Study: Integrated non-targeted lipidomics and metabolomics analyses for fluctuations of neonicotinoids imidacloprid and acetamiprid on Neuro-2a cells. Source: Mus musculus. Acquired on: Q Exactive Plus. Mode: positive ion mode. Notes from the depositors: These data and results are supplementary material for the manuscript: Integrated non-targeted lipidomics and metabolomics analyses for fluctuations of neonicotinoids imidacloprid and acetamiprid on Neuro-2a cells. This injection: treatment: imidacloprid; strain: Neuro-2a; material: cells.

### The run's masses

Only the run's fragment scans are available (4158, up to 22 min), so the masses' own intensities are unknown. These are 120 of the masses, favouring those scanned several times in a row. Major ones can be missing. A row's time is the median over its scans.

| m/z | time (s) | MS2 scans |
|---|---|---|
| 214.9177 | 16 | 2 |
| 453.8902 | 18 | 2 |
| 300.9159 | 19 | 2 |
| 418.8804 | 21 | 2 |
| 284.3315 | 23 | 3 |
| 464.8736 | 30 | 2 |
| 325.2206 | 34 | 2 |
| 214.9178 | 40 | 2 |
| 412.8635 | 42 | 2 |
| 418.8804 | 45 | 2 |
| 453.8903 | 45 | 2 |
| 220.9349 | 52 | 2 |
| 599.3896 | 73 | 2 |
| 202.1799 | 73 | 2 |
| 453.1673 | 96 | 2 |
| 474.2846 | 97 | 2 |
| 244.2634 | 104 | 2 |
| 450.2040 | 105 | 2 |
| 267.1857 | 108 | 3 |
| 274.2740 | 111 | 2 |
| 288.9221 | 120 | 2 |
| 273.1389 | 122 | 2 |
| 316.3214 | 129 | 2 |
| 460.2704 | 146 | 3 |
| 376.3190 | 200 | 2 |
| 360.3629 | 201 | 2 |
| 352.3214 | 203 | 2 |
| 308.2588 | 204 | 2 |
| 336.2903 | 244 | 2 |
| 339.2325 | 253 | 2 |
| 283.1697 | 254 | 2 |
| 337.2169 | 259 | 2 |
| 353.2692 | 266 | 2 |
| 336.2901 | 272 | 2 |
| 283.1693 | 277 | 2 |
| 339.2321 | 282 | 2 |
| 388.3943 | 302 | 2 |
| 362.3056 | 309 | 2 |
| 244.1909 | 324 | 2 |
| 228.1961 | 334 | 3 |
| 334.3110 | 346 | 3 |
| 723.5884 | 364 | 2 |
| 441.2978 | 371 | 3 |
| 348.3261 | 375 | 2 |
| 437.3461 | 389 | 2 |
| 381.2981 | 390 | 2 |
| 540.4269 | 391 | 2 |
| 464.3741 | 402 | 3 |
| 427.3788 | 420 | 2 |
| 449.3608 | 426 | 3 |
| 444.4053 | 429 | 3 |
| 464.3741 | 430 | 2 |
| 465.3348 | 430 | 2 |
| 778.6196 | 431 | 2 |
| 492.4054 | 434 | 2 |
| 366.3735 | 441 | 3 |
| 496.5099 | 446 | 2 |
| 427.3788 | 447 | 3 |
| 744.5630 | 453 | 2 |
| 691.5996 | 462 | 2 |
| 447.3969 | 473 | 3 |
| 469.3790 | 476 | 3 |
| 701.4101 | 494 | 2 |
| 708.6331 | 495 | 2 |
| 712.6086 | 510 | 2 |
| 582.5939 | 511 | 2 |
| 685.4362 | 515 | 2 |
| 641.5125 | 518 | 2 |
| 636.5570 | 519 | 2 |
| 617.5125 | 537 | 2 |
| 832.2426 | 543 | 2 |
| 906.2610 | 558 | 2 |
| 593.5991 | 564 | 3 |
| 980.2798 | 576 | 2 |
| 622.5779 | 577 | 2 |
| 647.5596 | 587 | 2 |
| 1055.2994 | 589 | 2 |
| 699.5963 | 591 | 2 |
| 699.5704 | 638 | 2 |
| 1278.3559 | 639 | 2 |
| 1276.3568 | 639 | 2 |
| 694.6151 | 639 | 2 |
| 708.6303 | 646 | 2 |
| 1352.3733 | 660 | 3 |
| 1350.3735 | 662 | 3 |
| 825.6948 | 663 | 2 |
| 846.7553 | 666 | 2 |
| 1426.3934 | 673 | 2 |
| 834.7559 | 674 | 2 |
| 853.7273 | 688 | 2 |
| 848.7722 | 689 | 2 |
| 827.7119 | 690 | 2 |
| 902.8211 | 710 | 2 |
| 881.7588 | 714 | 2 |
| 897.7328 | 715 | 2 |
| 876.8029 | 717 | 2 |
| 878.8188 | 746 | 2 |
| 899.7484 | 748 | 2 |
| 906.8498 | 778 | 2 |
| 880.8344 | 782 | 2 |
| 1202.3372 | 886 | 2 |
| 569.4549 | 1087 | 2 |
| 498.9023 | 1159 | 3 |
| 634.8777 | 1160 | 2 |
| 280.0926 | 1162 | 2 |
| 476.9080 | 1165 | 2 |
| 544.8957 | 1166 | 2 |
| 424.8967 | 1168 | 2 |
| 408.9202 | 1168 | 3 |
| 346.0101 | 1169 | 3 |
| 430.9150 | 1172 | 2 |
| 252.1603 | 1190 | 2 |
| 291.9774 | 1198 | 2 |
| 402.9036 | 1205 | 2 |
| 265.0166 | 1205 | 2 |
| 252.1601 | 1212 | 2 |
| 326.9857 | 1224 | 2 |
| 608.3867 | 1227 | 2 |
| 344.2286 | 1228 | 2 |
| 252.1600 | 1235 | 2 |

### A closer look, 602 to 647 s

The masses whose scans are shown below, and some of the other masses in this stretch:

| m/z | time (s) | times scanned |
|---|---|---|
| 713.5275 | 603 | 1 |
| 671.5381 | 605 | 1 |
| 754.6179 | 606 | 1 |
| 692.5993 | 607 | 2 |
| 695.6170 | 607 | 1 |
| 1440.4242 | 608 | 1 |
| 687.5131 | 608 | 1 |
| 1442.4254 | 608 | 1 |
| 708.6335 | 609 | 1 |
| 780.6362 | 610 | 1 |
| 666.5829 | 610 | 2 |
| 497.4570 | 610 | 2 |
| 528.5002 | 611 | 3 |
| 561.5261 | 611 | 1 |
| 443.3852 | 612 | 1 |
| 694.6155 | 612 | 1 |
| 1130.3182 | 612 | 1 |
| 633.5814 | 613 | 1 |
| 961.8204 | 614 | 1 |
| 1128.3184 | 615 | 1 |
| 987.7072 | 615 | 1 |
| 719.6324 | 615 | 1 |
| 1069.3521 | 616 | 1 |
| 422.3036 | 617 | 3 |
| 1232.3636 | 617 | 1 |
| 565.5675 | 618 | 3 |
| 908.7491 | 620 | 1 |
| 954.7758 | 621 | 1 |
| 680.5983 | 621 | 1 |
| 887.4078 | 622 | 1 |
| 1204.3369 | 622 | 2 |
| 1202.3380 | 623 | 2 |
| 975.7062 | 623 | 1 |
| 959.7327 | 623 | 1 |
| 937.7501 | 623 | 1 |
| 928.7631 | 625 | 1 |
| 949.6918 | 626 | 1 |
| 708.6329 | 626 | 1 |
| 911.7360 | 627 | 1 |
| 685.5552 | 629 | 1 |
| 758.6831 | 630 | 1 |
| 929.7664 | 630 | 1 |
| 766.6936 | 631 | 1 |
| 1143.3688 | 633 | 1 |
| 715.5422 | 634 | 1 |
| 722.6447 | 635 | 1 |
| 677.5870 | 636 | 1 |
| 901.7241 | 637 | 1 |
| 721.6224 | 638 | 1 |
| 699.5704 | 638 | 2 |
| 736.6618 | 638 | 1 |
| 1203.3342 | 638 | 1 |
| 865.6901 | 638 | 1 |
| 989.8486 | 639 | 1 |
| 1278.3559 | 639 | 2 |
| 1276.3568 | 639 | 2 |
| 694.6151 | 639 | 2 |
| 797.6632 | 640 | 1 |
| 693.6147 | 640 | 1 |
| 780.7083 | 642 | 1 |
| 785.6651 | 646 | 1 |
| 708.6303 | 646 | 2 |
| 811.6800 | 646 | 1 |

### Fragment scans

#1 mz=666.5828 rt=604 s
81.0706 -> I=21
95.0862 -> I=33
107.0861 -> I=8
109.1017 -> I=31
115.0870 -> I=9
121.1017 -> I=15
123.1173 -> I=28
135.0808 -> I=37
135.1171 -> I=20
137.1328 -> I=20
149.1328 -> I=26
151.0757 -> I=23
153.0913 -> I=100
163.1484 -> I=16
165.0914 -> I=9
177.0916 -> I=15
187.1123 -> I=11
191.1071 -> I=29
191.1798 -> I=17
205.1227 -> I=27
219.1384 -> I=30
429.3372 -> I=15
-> Ion formula probably C44H76NO3+.
Fragment ions: 429.3372: C28H45O3+; 219.1384: C14H19O2+; 205.1227: C13H17O2+; 191.1798: C14H23+; 191.1071: C12H15O2+; 187.1123: C13H15O+; 177.0916: C11H13O2+; 165.0914: C10H13O2+; 163.1484: C12H19+; 153.0913: C9H13O2+; 151.0757: C9H11O2+; 149.1328: C11H17+; 137.1328: C10H17+; 135.1171: C10H15+; 135.0808: C9H11O+; 121.1017: C9H13+; 109.1017: C8H13+; 107.0861: C8H11+; 95.0862: C7H11+; 81.0706: C6H9+
Ranked candidates for C44H72O3 [M+NH4]+: 14% CCCCCCCCCCCCCCCC(=O)Oc1cc2c(c(C)c1C)OC(C)(CCC=C(C)CCC=C(C)CCC=C(C)C)CC2 (in silico); 86% none of these

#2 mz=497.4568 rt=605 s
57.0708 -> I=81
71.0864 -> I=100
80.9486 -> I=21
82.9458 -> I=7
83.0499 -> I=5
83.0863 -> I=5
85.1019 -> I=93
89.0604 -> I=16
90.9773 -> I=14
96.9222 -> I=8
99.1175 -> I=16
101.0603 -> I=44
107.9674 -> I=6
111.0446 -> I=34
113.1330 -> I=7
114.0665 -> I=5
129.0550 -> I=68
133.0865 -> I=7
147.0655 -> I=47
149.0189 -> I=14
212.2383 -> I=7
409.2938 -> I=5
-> Low-mass fragments fit 133.0865 C6H13O3+, 129.0550 C6H9O3+, 114.0665 C4H8N3O+, 113.1330 C8H17+, 111.0446 C6H7O2+, 101.0603 C5H9O2+, 99.1175 C7H15+, 89.0604 C4H9O2+, 85.1019 C6H13+, 71.0864 C5H11+. Commonly read as 89.0604 (polyethylene glycol unit), though other structures fit. Formula: undetermined. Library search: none.

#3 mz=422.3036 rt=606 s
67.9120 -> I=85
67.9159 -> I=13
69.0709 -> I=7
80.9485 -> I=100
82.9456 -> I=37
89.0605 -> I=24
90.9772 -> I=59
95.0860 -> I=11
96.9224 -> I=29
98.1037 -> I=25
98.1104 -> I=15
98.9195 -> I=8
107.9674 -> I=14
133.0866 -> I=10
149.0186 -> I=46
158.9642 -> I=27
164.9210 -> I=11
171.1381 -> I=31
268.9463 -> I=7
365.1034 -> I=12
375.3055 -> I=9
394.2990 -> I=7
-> Low-mass fragments fit 133.0866 C6H13O3+, 95.0860 C7H11+, 89.0605 C4H9O2+. Commonly read as 89.0605 (polyethylene glycol unit), though other structures fit. Formula: undetermined. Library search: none.

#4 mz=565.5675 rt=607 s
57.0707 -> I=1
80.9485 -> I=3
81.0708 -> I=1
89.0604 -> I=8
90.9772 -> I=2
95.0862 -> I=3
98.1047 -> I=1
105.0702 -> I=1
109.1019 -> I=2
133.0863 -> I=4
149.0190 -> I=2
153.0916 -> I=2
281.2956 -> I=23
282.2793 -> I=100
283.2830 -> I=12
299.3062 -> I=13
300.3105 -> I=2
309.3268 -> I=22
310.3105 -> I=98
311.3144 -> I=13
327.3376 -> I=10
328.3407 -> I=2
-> [M+H]+ of C36H72N2O2; probably N-[2-(hexadecanoylamino)ethyl]octadecanamide, CCCCCCCCCCCCCCCCCC(=O)NCCNC(=O)CCCCCCCCCCCCCCC or a near isomer.
Fragment ions: 327.3376: C20H43N2O+; 310.3105: C20H40NO+; 309.3268: C20H41N2+; 299.3062: C18H39N2O+; 282.2793: C18H36NO+; 281.2956: C18H37N2+

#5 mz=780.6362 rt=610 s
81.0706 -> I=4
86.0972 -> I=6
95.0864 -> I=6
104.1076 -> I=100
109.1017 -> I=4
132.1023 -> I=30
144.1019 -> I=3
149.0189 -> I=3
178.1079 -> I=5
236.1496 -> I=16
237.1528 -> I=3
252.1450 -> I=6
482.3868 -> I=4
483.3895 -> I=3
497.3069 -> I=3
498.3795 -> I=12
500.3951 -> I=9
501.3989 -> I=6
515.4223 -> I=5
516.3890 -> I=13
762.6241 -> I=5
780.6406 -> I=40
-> C46H86NO8+; most likely C46H85NO8 as [M+H]+. No structure assigned.
Fragment ions: 780.6406: C46H86NO8+ precursor; 500.3951: C28H54NO6+; 498.3795: C28H52NO6+; 482.3868: C28H52NO5+; 252.1450: C10H22NO6+; 236.1496: C10H22NO5+; 178.1079: C7H16NO4+; 132.1023: C6H14NO2+; 104.1076: C5H14NO+; 95.0864: C7H11+; 86.0972: C5H12N+

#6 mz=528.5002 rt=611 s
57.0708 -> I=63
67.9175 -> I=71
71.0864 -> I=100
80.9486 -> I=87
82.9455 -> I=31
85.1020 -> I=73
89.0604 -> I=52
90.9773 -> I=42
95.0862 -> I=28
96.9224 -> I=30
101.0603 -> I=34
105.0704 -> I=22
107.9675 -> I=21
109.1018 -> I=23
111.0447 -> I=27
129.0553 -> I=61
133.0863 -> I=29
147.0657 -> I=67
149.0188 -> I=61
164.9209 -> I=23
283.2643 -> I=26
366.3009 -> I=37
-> Ion formula probably C32H66NO4+. The call may need more than this one scan.
Fragment ions: 283.2643: C18H35O2+; 147.0657: C6H11O4+; 129.0553: C6H9O3+; 111.0447: C6H7O2+; 109.1018: C8H13+; 105.0704: C8H9+; 101.0603: C5H9O2+; 95.0862: C7H11+; 85.1020: C6H13+; 71.0864: C5H11+; 57.0708: C4H9+

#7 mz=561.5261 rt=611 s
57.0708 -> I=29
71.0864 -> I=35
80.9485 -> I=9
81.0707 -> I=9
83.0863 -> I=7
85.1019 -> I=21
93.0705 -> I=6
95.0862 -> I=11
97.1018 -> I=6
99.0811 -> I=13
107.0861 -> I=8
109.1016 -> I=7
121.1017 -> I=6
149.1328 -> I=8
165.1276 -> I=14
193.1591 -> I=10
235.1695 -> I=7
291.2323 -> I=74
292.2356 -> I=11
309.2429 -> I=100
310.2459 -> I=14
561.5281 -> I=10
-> Formula candidates: C37H69O3+ 0.56. If C37H69O3+: fragment formulas: 309.2429 C19H33O3+, 291.2323 C19H31O2+, 235.1695 C15H23O2+, 193.1591 C13H21O+, 165.1276 C11H17O+, 149.1328 C11H17+, 121.1017 C9H13+, 109.1016 C8H13+, 107.0861 C8H11+, 99.0811 C6H11O+, 97.1018 C7H13+, 95.0862 C7H11+, 93.0705 C7H9+, 85.1019 C6H13+, 83.0863 C6H11+, 81.0707 C6H9+, 71.0864 C5H11+, 57.0708 C4H9+. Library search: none.

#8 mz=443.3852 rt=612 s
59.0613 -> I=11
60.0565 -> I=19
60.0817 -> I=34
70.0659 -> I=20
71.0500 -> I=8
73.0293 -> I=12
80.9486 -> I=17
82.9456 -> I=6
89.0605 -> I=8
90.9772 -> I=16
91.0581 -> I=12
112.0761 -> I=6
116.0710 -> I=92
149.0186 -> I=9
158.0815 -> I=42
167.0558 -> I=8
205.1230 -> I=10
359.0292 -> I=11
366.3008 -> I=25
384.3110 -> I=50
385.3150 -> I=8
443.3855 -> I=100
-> Formula candidates: C25H51N2O4+ 0.50. Top candidate: [M+H]+ of C25H50N2O4. If C25H51N2O4+: fragments: 384.3110 C22H42NO4+, 366.3008 C22H40NO3+, 205.1230 C13H17O2+, 158.0815 C7H12NO3+, 116.0710 C5H10NO2+, 112.0761 C6H10NO+, 73.0293 C3H5O2+, 71.0500 C4H7O+, 70.0659 C4H8N+, 60.0817 C3H10N+, 59.0613 C2H7N2+. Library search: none.

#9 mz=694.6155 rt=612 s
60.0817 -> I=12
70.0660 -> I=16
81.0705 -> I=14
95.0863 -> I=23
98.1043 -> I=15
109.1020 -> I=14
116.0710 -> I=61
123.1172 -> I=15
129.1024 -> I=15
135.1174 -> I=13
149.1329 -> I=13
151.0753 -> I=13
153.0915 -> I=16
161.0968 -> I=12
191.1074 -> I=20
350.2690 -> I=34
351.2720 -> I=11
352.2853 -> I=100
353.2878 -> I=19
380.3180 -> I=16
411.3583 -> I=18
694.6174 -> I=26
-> Low-mass fragments fit 149.1329 C11H17+, 135.1174 C10H15+, 116.0710 C5H10NO2+, 109.1020 C8H13+, 95.0863 C7H11+, 81.0705 C6H9+, 70.0660 C4H8N+, 60.0817 C3H10N+. Commonly read as 70.0660 (proline immonium), though other structures fit. Formula: undetermined. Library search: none.

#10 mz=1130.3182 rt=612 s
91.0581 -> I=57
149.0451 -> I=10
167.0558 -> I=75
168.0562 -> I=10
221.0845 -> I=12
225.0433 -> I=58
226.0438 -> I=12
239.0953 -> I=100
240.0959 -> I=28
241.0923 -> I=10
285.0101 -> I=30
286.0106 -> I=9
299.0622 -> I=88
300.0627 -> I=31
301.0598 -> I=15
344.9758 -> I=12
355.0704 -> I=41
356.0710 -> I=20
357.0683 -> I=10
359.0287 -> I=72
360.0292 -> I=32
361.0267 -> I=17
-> Reads as siloxane background ion.

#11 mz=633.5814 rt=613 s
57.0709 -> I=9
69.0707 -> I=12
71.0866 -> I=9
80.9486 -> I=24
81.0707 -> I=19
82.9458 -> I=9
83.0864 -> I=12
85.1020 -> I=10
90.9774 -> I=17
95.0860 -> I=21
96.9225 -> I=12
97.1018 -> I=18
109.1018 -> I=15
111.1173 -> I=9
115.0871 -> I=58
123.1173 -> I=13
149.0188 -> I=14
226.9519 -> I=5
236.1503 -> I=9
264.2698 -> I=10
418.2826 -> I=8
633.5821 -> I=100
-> Low-mass fragments fit 115.0871 C5H11N2O+, 111.1173 C8H15+, 109.1018 C8H13+, 97.1018 C7H13+, 95.0860 C7H11+, 85.1020 C6H13+, 83.0864 C6H11+, 81.0707 C6H9+, 69.0707 C5H9+. Formula: undetermined. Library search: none.

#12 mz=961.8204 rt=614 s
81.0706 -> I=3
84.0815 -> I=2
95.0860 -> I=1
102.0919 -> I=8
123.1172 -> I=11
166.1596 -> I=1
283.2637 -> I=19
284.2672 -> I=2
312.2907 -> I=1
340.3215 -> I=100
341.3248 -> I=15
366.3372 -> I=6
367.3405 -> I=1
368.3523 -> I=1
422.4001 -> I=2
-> Low-mass fragments fit 102.0919 C5H12NO+. Formula: undetermined. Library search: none.

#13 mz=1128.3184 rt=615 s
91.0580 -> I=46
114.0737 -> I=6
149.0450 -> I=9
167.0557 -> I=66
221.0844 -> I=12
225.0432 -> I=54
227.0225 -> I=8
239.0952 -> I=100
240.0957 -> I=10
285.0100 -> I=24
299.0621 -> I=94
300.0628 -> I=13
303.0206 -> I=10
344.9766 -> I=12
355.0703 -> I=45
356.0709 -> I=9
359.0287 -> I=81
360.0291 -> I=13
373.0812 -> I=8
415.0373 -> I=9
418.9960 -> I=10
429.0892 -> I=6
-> Reads as siloxane background ion.

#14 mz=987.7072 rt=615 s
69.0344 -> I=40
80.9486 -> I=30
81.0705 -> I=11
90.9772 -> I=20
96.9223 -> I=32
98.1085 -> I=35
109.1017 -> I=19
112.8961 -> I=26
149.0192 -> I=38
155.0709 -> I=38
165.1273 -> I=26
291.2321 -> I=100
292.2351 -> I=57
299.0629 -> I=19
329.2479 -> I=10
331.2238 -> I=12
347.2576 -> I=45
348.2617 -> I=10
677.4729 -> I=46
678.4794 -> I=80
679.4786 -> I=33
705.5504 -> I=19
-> Reads as siloxane background ion. This scan alone may not settle the call.

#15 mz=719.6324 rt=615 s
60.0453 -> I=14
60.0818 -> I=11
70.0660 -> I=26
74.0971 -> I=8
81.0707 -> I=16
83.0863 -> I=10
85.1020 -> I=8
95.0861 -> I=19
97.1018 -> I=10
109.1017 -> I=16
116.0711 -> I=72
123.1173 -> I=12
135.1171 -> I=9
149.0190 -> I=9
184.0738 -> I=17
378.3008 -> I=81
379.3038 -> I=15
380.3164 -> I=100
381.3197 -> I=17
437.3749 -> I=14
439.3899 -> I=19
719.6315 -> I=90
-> Low-mass fragments fit 135.1171 C10H15+, 116.0711 C5H10NO2+, 109.1017 C8H13+, 97.1018 C7H13+, 95.0861 C7H11+, 85.1020 C6H13+, 83.0863 C6H11+, 81.0707 C6H9+, 74.0971 C4H12N+, 70.0660 C4H8N+, 60.0453 C2H6NO+. Commonly read as 70.0660 (proline immonium), though other structures fit. Formula candidates: C44H83N2O5+ 0.17. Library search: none.

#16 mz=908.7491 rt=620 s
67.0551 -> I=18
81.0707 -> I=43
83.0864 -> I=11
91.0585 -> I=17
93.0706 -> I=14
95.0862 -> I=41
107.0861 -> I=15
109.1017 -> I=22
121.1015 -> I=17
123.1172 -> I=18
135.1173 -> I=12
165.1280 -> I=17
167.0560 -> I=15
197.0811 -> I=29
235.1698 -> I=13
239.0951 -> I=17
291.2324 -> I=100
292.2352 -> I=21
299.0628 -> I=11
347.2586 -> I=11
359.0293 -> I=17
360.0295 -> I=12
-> Low-mass fragments fit 165.1280 C11H17O+, 135.1173 C10H15+, 121.1015 C9H13+, 109.1017 C8H13+, 107.0861 C8H11+, 95.0862 C7H11+, 93.0706 C7H9+, 83.0864 C6H11+, 81.0707 C6H9+, 67.0551 C5H7+. Formula: undetermined. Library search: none.

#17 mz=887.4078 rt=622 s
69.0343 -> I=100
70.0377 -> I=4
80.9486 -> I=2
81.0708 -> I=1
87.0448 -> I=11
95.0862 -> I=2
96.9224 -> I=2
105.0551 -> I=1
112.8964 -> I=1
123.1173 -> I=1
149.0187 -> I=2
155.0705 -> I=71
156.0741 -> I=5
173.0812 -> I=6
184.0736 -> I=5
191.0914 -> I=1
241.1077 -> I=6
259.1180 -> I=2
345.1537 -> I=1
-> Low-mass fragments fit 87.0448 C4H7O2+, 69.0343 C4H5O+. Formula: undetermined. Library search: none.

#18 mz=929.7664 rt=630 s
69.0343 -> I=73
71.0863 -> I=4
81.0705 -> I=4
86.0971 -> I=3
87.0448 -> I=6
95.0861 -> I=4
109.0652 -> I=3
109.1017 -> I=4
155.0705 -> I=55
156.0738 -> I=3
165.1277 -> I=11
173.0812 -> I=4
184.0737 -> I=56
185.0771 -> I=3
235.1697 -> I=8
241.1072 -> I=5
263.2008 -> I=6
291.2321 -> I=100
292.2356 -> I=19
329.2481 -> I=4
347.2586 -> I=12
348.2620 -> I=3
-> Low-mass fragments fit 87.0448 C4H7O2+, 69.0343 C4H5O+. Formula: undetermined. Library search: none.

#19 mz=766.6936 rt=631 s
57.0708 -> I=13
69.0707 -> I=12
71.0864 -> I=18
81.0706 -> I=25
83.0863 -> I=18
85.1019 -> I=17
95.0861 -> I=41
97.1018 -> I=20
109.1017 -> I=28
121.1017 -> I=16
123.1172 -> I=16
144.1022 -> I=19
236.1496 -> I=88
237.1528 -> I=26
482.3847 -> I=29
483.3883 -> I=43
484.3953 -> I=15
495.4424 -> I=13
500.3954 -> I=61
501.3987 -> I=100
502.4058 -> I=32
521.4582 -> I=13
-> Ion formula probably C47H92NO6+.
Fragment ions: 521.4582: C33H61O4+; 500.3954: C28H54NO6+; 495.4424: C31H59O4+; 482.3847: C28H52NO5+; 236.1496: C10H22NO5+; 121.1017: C9H13+; 109.1017: C8H13+; 97.1018: C7H13+; 95.0861: C7H11+; 85.1019: C6H13+; 83.0863: C6H11+; 81.0706: C6H9+; 71.0864: C5H11+; 69.0707: C5H9+; 57.0708: C4H9+

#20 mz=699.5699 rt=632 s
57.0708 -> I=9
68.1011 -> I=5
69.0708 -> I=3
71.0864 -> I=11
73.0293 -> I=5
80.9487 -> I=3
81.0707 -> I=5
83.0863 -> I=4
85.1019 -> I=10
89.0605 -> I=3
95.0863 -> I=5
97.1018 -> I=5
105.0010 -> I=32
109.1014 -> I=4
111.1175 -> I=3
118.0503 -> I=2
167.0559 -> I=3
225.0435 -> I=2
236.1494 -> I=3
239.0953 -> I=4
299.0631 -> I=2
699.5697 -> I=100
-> C46H76NaO3+; most likely C46H76O3 as [M+Na]+. No structure assigned. This ion alone may not settle the call.
Fragment ions: 699.5697: C46H76NaO3+ precursor; 111.1175: C8H15+; 109.1014: C8H13+; 97.1018: C7H13+; 95.0863: C7H11+; 85.1019: C6H13+; 83.0863: C6H11+; 81.0707: C6H9+; 73.0293: C3H5O2+; 71.0864: C5H11+; 69.0708: C5H9+; 57.0708: C4H9+

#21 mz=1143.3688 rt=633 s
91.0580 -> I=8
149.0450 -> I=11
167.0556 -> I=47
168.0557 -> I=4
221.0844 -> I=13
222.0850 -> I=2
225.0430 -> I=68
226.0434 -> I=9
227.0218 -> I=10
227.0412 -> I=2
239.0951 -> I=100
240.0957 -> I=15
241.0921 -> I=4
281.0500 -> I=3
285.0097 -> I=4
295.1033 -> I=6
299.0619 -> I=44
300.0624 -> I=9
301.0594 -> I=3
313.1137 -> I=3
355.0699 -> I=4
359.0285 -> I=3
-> Reads as siloxane background ion.

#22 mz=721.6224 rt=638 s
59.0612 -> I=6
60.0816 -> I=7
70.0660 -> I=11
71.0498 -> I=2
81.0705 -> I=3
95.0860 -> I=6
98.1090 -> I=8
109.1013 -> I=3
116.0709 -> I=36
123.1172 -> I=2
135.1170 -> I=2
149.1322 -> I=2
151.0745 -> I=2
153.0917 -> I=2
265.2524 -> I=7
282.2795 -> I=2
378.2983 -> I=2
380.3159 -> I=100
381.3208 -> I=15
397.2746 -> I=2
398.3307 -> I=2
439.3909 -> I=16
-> Low-mass fragments fit 116.0709 C5H10NO2+, 95.0860 C7H11+, 70.0660 C4H8N+, 60.0816 C3H10N+, 59.0612 C2H7N2+. Formula: undetermined. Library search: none.

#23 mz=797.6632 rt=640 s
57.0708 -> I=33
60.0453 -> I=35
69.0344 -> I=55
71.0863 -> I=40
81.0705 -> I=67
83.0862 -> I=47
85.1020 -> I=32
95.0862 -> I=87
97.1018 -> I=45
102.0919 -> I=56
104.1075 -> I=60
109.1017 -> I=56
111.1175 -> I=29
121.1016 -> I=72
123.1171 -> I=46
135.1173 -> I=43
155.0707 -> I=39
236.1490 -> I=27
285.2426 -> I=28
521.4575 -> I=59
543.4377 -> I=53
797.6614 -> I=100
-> Low-mass fragments fit 155.0707 C8H11O3+, 135.1173 C10H15+, 121.1016 C9H13+, 111.1175 C8H15+, 109.1017 C8H13+, 104.1075 C5H14NO+, 102.0919 C5H12NO+, 97.1018 C7H13+, 95.0862 C7H11+, 85.1020 C6H13+, 83.0862 C6H11+, 81.0705 C6H9+, 71.0863 C5H11+, 69.0344 C4H5O+, 60.0453 C2H6NO+, 57.0708 C4H9+. Commonly read as 104.1075 (choline), though other structures fit. Formula: undetermined. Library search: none.

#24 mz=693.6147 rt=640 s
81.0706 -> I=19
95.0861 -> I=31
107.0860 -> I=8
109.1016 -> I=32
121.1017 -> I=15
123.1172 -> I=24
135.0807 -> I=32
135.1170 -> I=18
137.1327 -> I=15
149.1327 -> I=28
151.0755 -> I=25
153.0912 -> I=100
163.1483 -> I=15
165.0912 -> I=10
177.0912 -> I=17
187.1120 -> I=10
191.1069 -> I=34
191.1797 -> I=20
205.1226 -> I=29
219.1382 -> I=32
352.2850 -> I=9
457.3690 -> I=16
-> Formula candidates: C42H81N2O5+ 0.74. If C42H81N2O5+: fragment formulas: 352.2850 C21H38NO3+, 219.1382 C14H19O2+, 205.1226 C13H17O2+, 191.1797 C14H23+, 191.1069 C12H15O2+, 187.1120 C13H15O+, 177.0912 C11H13O2+, 165.0912 C10H13O2+, 163.1483 C12H19+, 153.0912 C9H13O2+, 151.0755 C9H11O2+, 149.1327 C11H17+, 137.1327 C10H17+, 135.1170 C10H15+, 135.0807 C9H11O+, 121.1017 C9H13+, 109.1016 C8H13+, 107.0860 C8H11+, 95.0861 C7H11+, 81.0706 C6H9+. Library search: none.

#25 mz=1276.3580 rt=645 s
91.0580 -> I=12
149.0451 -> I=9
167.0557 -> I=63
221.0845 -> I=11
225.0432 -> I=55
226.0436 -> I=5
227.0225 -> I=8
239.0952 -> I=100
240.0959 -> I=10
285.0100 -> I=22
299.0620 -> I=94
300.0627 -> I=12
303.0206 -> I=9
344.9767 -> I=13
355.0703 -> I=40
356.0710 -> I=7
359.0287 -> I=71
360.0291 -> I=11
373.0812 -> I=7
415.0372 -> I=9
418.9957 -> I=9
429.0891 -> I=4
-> Reads as siloxane background ion.

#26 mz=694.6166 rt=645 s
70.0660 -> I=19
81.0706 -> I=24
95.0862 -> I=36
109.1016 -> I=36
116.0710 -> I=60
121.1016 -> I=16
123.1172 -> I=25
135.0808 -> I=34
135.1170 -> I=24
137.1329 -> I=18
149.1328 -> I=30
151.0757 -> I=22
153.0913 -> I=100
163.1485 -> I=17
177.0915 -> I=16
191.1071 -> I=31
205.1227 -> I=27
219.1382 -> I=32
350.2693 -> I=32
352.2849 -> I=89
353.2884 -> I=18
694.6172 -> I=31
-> This mass peaks at the same time as that of scan 20, and the two masses fit one molecule, C46H76O3, as [M+Na]+ there and [M+NH4]+ here. That would make the ion C46H80NO3+.
Fragment ions: 694.6172: C46H80NO3+ precursor; 352.2849: C21H38NO3+; 350.2693: C21H36NO3+; 219.1382: C14H19O2+; 205.1227: C13H17O2+; 191.1071: C12H15O2+; 177.0915: C11H13O2+; 163.1485: C12H19+; 153.0913: C9H13O2+; 151.0757: C9H11O2+; 149.1328: C11H17+; 137.1329: C10H17+; 135.1170: C10H15+; 135.0808: C9H11O+; 121.1016: C9H13+; 109.1016: C8H13+; 95.0862: C7H11+; 81.0706: C6H9+

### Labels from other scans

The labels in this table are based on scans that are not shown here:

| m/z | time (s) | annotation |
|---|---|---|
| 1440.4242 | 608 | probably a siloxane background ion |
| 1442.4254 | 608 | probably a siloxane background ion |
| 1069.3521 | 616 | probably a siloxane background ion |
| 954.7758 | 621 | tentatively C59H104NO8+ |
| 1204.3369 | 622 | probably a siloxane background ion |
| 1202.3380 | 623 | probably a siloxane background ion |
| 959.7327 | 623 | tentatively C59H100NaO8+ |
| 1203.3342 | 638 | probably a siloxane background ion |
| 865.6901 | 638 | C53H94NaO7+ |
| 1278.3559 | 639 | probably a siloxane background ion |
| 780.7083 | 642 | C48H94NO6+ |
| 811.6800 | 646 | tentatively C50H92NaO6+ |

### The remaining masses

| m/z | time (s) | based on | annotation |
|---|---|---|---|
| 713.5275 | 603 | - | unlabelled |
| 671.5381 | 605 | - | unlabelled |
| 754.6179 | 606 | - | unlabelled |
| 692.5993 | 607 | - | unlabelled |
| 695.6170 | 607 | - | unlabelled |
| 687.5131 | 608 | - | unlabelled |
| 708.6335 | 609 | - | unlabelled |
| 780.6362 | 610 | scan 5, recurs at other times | probably C46H85NO8 [M+H]+ (perhaps background, or a peak's tail) |
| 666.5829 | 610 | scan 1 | tentatively C44H76NO3+ |
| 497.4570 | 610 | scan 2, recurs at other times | unlabelled (perhaps background, or a peak's tail) |
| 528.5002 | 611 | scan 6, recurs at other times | tentatively C32H66NO4+ (perhaps background, or a peak's tail) |
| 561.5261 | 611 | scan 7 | unlabelled |
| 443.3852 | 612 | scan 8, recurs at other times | unlabelled (perhaps background, or a peak's tail) |
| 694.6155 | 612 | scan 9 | unlabelled |
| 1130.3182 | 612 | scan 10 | probably a siloxane background ion |
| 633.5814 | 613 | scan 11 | unlabelled |
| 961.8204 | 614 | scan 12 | unlabelled |
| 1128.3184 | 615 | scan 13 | probably a siloxane background ion |
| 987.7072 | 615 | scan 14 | probably a siloxane background ion |
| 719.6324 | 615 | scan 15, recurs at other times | unlabelled (perhaps background, or a peak's tail) |
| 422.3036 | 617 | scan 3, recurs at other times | unlabelled (perhaps background, or a peak's tail) |
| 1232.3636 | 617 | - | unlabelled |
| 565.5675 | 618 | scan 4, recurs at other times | likely N-[2-(hexadecanoylamino)ethyl]octadecanamide or an isomer, C36H72N2O2 [M+H]+, usually a lab contaminant (perhaps background, or a peak's tail) |
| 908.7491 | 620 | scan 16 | unlabelled |
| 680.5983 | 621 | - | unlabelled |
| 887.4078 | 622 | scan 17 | unlabelled |
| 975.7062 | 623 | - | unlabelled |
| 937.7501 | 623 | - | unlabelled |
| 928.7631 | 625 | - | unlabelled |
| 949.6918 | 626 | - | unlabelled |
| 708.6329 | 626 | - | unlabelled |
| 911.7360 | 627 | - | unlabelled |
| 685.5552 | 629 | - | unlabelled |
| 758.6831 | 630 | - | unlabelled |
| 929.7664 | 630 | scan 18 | unlabelled |
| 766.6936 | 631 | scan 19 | tentatively C47H92NO6+ |
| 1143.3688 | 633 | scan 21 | probably a siloxane background ion |
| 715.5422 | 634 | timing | probably [M+K]+ of the molecule that gives 699.5704 (C46H76O3) |
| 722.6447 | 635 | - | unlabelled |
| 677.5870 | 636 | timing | probably [M+H]+ of the molecule that gives 699.5704 (C46H76O3) |
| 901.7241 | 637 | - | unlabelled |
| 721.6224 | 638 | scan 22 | unlabelled |
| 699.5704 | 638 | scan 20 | probably C46H76O3 [M+Na]+ |
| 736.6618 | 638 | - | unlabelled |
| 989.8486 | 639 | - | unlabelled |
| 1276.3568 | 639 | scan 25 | probably a siloxane background ion |
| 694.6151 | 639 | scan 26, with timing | probably [M+NH4]+ of the molecule that gives 699.5704 (C46H76O3) |
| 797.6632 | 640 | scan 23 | unlabelled |
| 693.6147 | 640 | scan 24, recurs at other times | unlabelled (perhaps background, or a peak's tail) |
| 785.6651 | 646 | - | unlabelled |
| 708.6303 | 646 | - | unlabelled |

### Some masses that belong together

- At 638 s, 4 masses probably come from one molecule, C46H76O3: 699.5704 [M+Na]+, 677.5870 [M+H]+, 694.6151 [M+NH4]+ and 715.5422 [M+K]+.